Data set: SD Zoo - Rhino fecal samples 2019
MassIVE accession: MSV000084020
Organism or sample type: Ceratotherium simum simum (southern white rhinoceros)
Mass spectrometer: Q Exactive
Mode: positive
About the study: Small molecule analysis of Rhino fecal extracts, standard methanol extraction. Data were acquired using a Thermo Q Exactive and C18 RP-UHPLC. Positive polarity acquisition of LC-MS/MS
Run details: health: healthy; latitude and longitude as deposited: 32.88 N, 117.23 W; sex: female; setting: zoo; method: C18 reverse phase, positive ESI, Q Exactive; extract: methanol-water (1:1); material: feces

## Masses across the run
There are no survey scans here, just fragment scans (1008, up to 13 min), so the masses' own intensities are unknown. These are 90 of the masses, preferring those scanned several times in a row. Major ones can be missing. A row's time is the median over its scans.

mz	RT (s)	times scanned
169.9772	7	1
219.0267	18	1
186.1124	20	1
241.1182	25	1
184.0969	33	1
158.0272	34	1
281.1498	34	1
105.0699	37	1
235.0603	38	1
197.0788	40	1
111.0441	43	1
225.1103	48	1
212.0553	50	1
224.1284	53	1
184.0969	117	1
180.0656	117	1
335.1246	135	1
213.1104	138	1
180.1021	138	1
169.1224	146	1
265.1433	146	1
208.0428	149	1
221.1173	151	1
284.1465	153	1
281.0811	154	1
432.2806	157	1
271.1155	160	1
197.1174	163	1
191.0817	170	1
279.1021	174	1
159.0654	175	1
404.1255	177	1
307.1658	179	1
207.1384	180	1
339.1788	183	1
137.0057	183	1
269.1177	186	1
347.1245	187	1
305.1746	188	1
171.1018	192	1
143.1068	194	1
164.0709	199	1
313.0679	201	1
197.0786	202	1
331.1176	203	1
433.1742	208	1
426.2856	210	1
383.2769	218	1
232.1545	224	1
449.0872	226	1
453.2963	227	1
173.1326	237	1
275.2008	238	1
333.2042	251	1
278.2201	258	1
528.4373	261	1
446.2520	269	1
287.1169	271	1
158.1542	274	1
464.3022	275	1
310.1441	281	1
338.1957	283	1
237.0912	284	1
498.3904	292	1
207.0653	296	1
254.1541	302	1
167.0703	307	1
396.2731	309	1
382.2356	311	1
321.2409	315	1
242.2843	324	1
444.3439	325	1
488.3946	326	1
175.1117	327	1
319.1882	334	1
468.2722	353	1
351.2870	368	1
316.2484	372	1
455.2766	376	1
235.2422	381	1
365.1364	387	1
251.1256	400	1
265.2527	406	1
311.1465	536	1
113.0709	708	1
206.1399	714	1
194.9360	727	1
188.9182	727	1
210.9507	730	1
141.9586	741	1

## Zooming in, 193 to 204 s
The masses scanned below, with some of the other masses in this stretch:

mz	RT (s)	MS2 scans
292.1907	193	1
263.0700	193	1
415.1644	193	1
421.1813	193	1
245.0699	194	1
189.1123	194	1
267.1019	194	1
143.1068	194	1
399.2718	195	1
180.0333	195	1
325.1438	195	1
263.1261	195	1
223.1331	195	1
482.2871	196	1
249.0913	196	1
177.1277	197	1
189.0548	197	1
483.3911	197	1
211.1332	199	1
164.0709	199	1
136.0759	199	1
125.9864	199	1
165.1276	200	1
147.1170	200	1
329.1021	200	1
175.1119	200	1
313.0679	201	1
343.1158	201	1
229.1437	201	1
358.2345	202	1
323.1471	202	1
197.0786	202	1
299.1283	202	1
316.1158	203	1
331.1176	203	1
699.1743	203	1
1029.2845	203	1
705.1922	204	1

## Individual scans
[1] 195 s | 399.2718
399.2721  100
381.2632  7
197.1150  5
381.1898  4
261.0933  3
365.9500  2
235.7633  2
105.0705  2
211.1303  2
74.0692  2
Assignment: Best ion formula, uncertain: C20H40NaO6+.

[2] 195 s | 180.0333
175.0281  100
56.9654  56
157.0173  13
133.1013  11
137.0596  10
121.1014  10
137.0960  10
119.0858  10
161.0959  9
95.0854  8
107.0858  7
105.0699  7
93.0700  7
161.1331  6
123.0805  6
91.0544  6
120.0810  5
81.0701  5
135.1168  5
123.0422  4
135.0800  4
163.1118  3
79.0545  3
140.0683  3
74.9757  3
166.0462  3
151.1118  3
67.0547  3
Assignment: Reads as calcium adduct ion (CaC7H10NO2+). (p = 0.60)

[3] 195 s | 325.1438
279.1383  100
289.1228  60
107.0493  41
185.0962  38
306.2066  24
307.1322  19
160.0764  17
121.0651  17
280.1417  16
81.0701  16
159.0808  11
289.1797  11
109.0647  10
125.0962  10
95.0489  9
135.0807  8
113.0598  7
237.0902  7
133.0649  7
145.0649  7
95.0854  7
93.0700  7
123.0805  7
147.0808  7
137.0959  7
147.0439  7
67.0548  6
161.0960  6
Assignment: Composition C20H21O4+; not identified further. (p = 0.99).
Assigned peaks:
  m/z 289.1228 C20H17O2+ (loss of 2 H2O)
  m/z 279.1383 C19H19O2+ (loss of CH2O2)
  m/z 185.0962 C13H13O+
  m/z 161.0960 C11H13O+
  m/z 159.0808 C11H11O+
  m/z 147.0808 C10H11O+
  m/z 147.0439 C9H7O2+
  m/z 145.0649 C10H9O+
  m/z 137.0959 C9H13O+
  m/z 135.0807 C9H11O+
  m/z 133.0649 C9H9O+
  m/z 125.0962 C8H13O+
  m/z 123.0805 C8H11O+
  m/z 121.0651 C8H9O+
  m/z 113.0598 C6H9O2+
  m/z 109.0647 C7H9O+
  m/z 107.0493 C7H7O+
  m/z 95.0854 C7H11+
  m/z 95.0489 C6H7O+
  m/z 93.0700 C7H9+
  m/z 81.0701 C6H9+
  m/z 67.0548 C5H7+

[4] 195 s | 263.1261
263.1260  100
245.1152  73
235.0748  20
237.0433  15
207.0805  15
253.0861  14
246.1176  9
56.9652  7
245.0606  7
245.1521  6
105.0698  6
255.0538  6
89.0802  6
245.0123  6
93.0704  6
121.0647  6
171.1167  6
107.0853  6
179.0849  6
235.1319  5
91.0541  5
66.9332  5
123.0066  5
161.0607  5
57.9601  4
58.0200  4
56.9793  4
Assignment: Neutral losses: H2O to 245.1152. Fragments with one fitting formula: 171.1167 C13H15+, 121.0647 C8H9O+, 107.0853 C8H11+, 105.0698 C8H9+, 93.0704 C7H9+, 91.0541 C7H7+. No formula scored well. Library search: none.

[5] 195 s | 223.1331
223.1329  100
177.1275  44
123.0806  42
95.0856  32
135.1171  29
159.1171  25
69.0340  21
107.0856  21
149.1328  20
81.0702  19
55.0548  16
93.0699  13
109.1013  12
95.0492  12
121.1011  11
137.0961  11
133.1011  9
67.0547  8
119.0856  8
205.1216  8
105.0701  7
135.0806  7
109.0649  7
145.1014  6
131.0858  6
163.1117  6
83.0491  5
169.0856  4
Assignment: Likely formula C13H18O3 ([M+H]+, ion C13H19O3+). (p = 0.70).
Assigned peaks:
  m/z 223.1329 C13H19O3+ precursor
  m/z 205.1216 C13H17O2+ (loss of H2O)
  m/z 177.1275 C12H17O+ (loss of CH2O2)
  m/z 169.0856 C9H13O3+ (loss of C4H6)
  m/z 163.1117 C11H15O+ (loss of C2H4O2)
  m/z 159.1171 C12H15+ (loss of CH2O2 + H2O)
  m/z 149.1328 C11H17+ (loss of C2H2O3)
  m/z 145.1014 C11H13+ (loss of C2H6O3)
  m/z 137.0961 C9H13O+ (loss of C4H6O2)
  m/z 135.1171 C10H15+ (loss of C3H4O3)
  m/z 135.0806 C9H11O+ (loss of C4H8O2)
  m/z 133.1011 C10H13+ (loss of C3H6O3)
  m/z 131.0858 C10H11+ (loss of C3H8O3)
  m/z 123.0806 C8H11O+
  m/z 121.1011 C9H13+
  m/z 119.0856 C9H11+
  m/z 109.1013 C8H13+
  m/z 109.0649 C7H9O+
  m/z 107.0856 C8H11+
  m/z 105.0701 C8H9+
  m/z 95.0856 C7H11+
  m/z 95.0492 C6H7O+
  m/z 93.0699 C7H9+
  m/z 83.0491 C5H7O+
  m/z 81.0702 C6H9+
  m/z 69.0340 C4H5O+
  m/z 67.0547 C5H7+
  m/z 55.0548 C4H7+

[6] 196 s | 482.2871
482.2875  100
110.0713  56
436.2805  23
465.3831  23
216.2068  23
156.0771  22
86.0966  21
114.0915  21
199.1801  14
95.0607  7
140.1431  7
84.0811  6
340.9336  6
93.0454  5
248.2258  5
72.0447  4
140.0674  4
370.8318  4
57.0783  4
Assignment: Likely formula C24H39N3O7 ([M+H]+, ion C24H40N3O7+). A better scan would help confirm this. (p = 0.77).
Assigned peaks:
  m/z 482.2875 C24H40N3O7+ precursor
  m/z 436.2805 C23H38N3O5+ (loss of CH2O2)
  m/z 216.2068 C11H26N3O+
  m/z 199.1801 C11H23N2O+
  m/z 156.0771 C6H10N3O2+
  m/z 140.1431 C9H18N+
  m/z 114.0915 C6H12NO+
  m/z 110.0713 C5H8N3+
  m/z 95.0607 C5H7N2+
  m/z 93.0454 C5H5N2+
  m/z 86.0966 C5H12N+
  m/z 84.0811 C5H10N+
  m/z 72.0447 C3H6NO+

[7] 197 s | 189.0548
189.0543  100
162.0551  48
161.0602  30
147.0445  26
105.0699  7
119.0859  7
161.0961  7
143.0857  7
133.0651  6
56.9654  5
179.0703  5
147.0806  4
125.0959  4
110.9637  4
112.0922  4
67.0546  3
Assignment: Composition C11H9O3+; not identified further. (p = 0.99).
Assigned peaks:
  m/z 189.0543 C11H9O3+ precursor
  m/z 161.0602 C10H9O2+ (loss of CO)
  m/z 147.0445 C9H7O2+ (loss of C2H2O)
  m/z 133.0651 C9H9O+ (loss of C2O2)
  m/z 105.0699 C8H9+ (loss of C3O3)

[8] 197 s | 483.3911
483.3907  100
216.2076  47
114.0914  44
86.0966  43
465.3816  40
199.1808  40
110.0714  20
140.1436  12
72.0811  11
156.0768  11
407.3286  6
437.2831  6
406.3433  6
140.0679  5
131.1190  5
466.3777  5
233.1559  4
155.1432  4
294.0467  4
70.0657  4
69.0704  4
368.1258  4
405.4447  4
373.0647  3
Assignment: Likely formula C26H50N4O4 ([M+H]+, ion C26H51N4O4+). (p = 0.72).
Assigned peaks:
  m/z 483.3907 C26H51N4O4+ precursor
  m/z 465.3816 C26H49N4O3+ (loss of H2O)
  m/z 406.3433 C24H44N3O2+ (loss of C2H7NO2)
  m/z 216.2076 C11H26N3O+
  m/z 199.1808 C11H23N2O+
  m/z 156.0768 C6H10N3O2+
  m/z 155.1432 C10H19O+
  m/z 140.1436 C9H18N+
  m/z 131.1190 C6H15N2O+
  m/z 114.0914 C6H12NO+
  m/z 110.0714 C5H8N3+
  m/z 86.0966 C5H12N+
  m/z 72.0811 C4H10N+
  m/z 70.0657 C4H8N+
  m/z 69.0704 C5H9+

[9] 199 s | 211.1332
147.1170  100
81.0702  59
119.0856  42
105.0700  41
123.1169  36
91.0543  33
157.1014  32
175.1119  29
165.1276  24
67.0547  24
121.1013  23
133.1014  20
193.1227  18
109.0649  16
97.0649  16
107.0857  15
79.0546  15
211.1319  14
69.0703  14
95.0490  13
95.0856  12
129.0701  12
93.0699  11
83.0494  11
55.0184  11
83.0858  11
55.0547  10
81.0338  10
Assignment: Tentatively the lipid FA 12:2;O2 (C12H20O4, [M+H-H2O]+). (p = 0.51).
Assigned peaks:
  m/z 211.1319 C12H19O3+ precursor
  m/z 193.1227 C12H17O2+ (loss of H2O)
  m/z 175.1119 C12H15O+ (loss of 2 H2O)
  m/z 165.1276 C11H17O+ (loss of CH2O2)
  m/z 157.1014 C12H13+ (loss of 3 H2O)
  m/z 147.1170 C11H15+ (loss of CH2O2 + H2O)
  m/z 133.1014 C10H13+ (loss of C2H6O3)
  m/z 129.0701 C10H9+
  m/z 123.1169 C9H15+ (loss of C3H4O3)
  m/z 121.1013 C9H13+ (loss of C3H6O3)
  m/z 119.0856 C9H11+ (loss of C3H8O3)
  m/z 109.0649 C7H9O+
  m/z 107.0857 C8H11+
  m/z 105.0700 C8H9+
  m/z 97.0649 C6H9O+
  m/z 95.0856 C7H11+
  m/z 95.0490 C6H7O+
  m/z 93.0699 C7H9+
  m/z 91.0543 C7H7+
  m/z 83.0858 C6H11+
  m/z 83.0494 C5H7O+
  m/z 81.0702 C6H9+
  m/z 81.0338 C5H5O+
  m/z 79.0546 C6H7+
  m/z 69.0703 C5H9+
  m/z 67.0547 C5H7+
  m/z 55.0547 C4H7+
  m/z 55.0184 C3H3O+

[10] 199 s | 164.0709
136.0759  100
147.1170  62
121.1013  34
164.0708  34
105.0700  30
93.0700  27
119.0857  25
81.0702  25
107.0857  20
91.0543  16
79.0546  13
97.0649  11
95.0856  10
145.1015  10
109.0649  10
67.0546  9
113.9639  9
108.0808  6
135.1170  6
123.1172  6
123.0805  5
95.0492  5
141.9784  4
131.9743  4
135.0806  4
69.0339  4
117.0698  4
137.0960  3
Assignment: Best ion formula, uncertain: C9H10NO2+. (p = 0.74).
Assigned peaks:
  m/z 164.0708 C9H10NO2+ precursor
  m/z 136.0759 C8H10NO+ (loss of CO)
  m/z 109.0649 C7H9O+ (loss of C2HNO)
  m/z 108.0808 C7H10N+ (loss of C2O2)
  m/z 105.0700 C8H9+ (loss of CHNO2)
  m/z 97.0649 C6H9O+ (loss of C3HNO)
  m/z 95.0492 C6H7O+ (loss of C3H3NO)
  m/z 93.0700 C7H9+ (loss of C2HNO2)
  m/z 91.0543 C7H7+ (loss of C2H3NO2)
  m/z 81.0702 C6H9+ (loss of C3HNO2)
  m/z 79.0546 C6H7+ (loss of C3H3NO2)
  m/z 67.0546 C5H7+ (loss of C4H3NO2)

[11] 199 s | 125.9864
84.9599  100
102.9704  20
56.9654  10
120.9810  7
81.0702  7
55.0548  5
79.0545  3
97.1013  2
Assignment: Reads as calcium adduct ion (CaC3H4NO2+). (p = 0.65)

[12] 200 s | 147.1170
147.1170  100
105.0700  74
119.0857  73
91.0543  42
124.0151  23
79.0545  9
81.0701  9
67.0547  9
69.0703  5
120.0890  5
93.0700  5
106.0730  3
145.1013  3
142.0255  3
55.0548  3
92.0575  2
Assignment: Composition C11H15+; not identified further. (p = 1.00).
Assigned peaks:
  m/z 147.1170 C11H15+ precursor
  m/z 119.0857 C9H11+ (loss of C2H4)
  m/z 105.0700 C8H9+ (loss of C3H6)
  m/z 93.0700 C7H9+ (loss of C4H6)
  m/z 91.0543 C7H7+ (loss of C4H8)
  m/z 81.0701 C6H9+ (loss of C5H6)
  m/z 79.0545 C6H7+ (loss of C5H8)
  m/z 69.0703 C5H9+ (loss of C6H6)
  m/z 67.0547 C5H7+ (loss of C6H8)

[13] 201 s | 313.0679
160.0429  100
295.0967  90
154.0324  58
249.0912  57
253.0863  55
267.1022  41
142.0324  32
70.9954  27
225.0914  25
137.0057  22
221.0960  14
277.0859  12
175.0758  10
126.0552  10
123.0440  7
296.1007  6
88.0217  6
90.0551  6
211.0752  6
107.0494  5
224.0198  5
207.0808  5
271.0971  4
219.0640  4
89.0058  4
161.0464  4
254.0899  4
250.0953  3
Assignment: Fragments with one fitting formula: 126.0552 C6H8NO2+, 123.0440 C7H7O2+, 107.0494 C7H7O+, 90.0551 C3H8NO2+. No formula scored well. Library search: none.

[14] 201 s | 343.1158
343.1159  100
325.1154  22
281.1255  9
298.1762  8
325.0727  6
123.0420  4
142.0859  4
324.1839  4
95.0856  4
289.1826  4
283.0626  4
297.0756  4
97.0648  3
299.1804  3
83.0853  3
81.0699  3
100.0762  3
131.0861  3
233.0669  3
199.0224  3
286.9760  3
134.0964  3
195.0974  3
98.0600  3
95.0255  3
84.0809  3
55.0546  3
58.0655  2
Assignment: Fragments with one fitting formula: 142.0859 C7H12NO2+, 134.0964 C9H12N+, 131.0861 C10H11+, 100.0762 C5H10NO+, 98.0600 C5H8NO+, 97.0648 C6H9O+, 95.0856 C7H11+, 84.0809 C5H10N+, 83.0853 C6H11+, 81.0699 C6H9+, 58.0655 C3H8N+, 55.0546 C4H7+. No formula scored well. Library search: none.

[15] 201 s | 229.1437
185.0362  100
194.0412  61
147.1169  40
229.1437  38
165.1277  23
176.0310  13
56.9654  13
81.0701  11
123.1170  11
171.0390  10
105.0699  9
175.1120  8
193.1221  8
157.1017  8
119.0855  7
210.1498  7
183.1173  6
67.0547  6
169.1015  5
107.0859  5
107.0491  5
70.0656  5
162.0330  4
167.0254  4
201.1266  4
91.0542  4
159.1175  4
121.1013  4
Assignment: Elutes with scan 9, and together they fit one molecule, C12H20O4, as [M+H-H2O]+ there and [M+H]+ here. That would make the ion C12H21O4+.

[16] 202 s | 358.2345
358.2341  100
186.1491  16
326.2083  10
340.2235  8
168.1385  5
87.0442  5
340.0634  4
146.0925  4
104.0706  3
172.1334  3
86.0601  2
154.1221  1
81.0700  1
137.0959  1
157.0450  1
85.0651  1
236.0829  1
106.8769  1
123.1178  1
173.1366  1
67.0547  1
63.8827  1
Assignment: Best ion formula, uncertain: C17H32N3O5+. A better scan would help confirm this. (p = 0.77).
Assigned peaks:
  m/z 358.2341 C17H32N3O5+ precursor
  m/z 340.2235 C17H30N3O4+ (loss of H2O)
  m/z 326.2083 C16H28N3O4+ (loss of CH4O)
  m/z 186.1491 C10H20NO2+
  m/z 172.1334 C9H18NO2+
  m/z 168.1385 C10H18NO+
  m/z 154.1221 C9H16NO+
  m/z 146.0925 C5H12N3O2+
  m/z 137.0959 C9H13O+
  m/z 123.1178 C9H15+
  m/z 104.0706 C4H10NO2+
  m/z 87.0442 C4H7O2+
  m/z 86.0601 C4H8NO+
  m/z 85.0651 C5H9O+
  m/z 81.0700 C6H9+

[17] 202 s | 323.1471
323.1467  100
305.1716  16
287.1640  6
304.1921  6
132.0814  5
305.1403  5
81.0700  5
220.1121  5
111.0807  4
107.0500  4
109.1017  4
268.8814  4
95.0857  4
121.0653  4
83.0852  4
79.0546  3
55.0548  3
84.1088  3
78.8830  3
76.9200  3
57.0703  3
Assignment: Best ion formula, uncertain: C15H24NaO6+. A better scan would help confirm this.

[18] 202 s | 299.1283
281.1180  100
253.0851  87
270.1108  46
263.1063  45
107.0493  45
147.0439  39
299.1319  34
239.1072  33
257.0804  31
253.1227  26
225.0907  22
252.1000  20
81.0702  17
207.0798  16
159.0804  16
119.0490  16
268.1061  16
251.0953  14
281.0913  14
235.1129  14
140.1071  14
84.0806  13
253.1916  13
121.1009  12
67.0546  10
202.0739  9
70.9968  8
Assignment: Neutral losses: H2O to 281.1180, 2 H2O to 263.1063, C3H6 to 257.0804, C2H4O2 to 239.1072. Fragments with one fitting formula: 140.1071 C8H14NO+, 121.1009 C9H13+, 119.0490 C8H7O+, 107.0493 C7H7O+, 84.0806 C5H10N+, 81.0702 C6H9+, 67.0546 C5H7+. No formula scored well. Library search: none.

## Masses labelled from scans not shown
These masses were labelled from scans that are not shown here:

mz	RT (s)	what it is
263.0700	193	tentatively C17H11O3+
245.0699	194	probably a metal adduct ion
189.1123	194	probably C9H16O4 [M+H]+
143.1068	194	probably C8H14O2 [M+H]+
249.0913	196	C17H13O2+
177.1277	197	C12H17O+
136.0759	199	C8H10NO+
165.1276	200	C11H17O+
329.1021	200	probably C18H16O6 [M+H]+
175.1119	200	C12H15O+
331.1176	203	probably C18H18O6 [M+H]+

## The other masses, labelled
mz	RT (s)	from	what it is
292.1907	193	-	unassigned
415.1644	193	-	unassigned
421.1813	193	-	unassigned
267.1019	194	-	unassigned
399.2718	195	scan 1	tentatively C20H40NaO6+
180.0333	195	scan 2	probably a calcium adduct ion
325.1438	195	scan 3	C20H21O4+
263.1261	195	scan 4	unassigned
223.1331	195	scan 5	probably C13H18O3 [M+H]+
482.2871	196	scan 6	probably C24H39N3O7 [M+H]+
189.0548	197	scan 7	C11H9O3+
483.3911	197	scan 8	probably C26H50N4O4 [M+H]+
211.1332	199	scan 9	tentatively FA 12:2;O2, C12H20O4 [M+H-H2O]+
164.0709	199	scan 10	tentatively C9H10NO2+
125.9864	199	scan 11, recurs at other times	probably a calcium adduct ion (perhaps background, or a peak's tail)
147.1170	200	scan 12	C11H15+
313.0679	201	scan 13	unassigned
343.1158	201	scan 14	unassigned
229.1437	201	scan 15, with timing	probably [M+H]+ of the molecule that gives 211.1332 (tentatively FA 12:2;O2)
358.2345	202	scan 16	tentatively C17H32N3O5+
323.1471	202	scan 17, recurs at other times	tentatively C15H24NaO6+ (perhaps background, or a peak's tail)
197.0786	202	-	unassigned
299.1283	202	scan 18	unassigned
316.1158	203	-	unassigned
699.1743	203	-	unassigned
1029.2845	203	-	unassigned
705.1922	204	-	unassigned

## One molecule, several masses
- At 199 s, 2 masses probably come from one molecule, tentatively FA 12:2;O2 (C12H20O4): 211.1332 [M+H-H2O]+ and 229.1437 [M+H]+.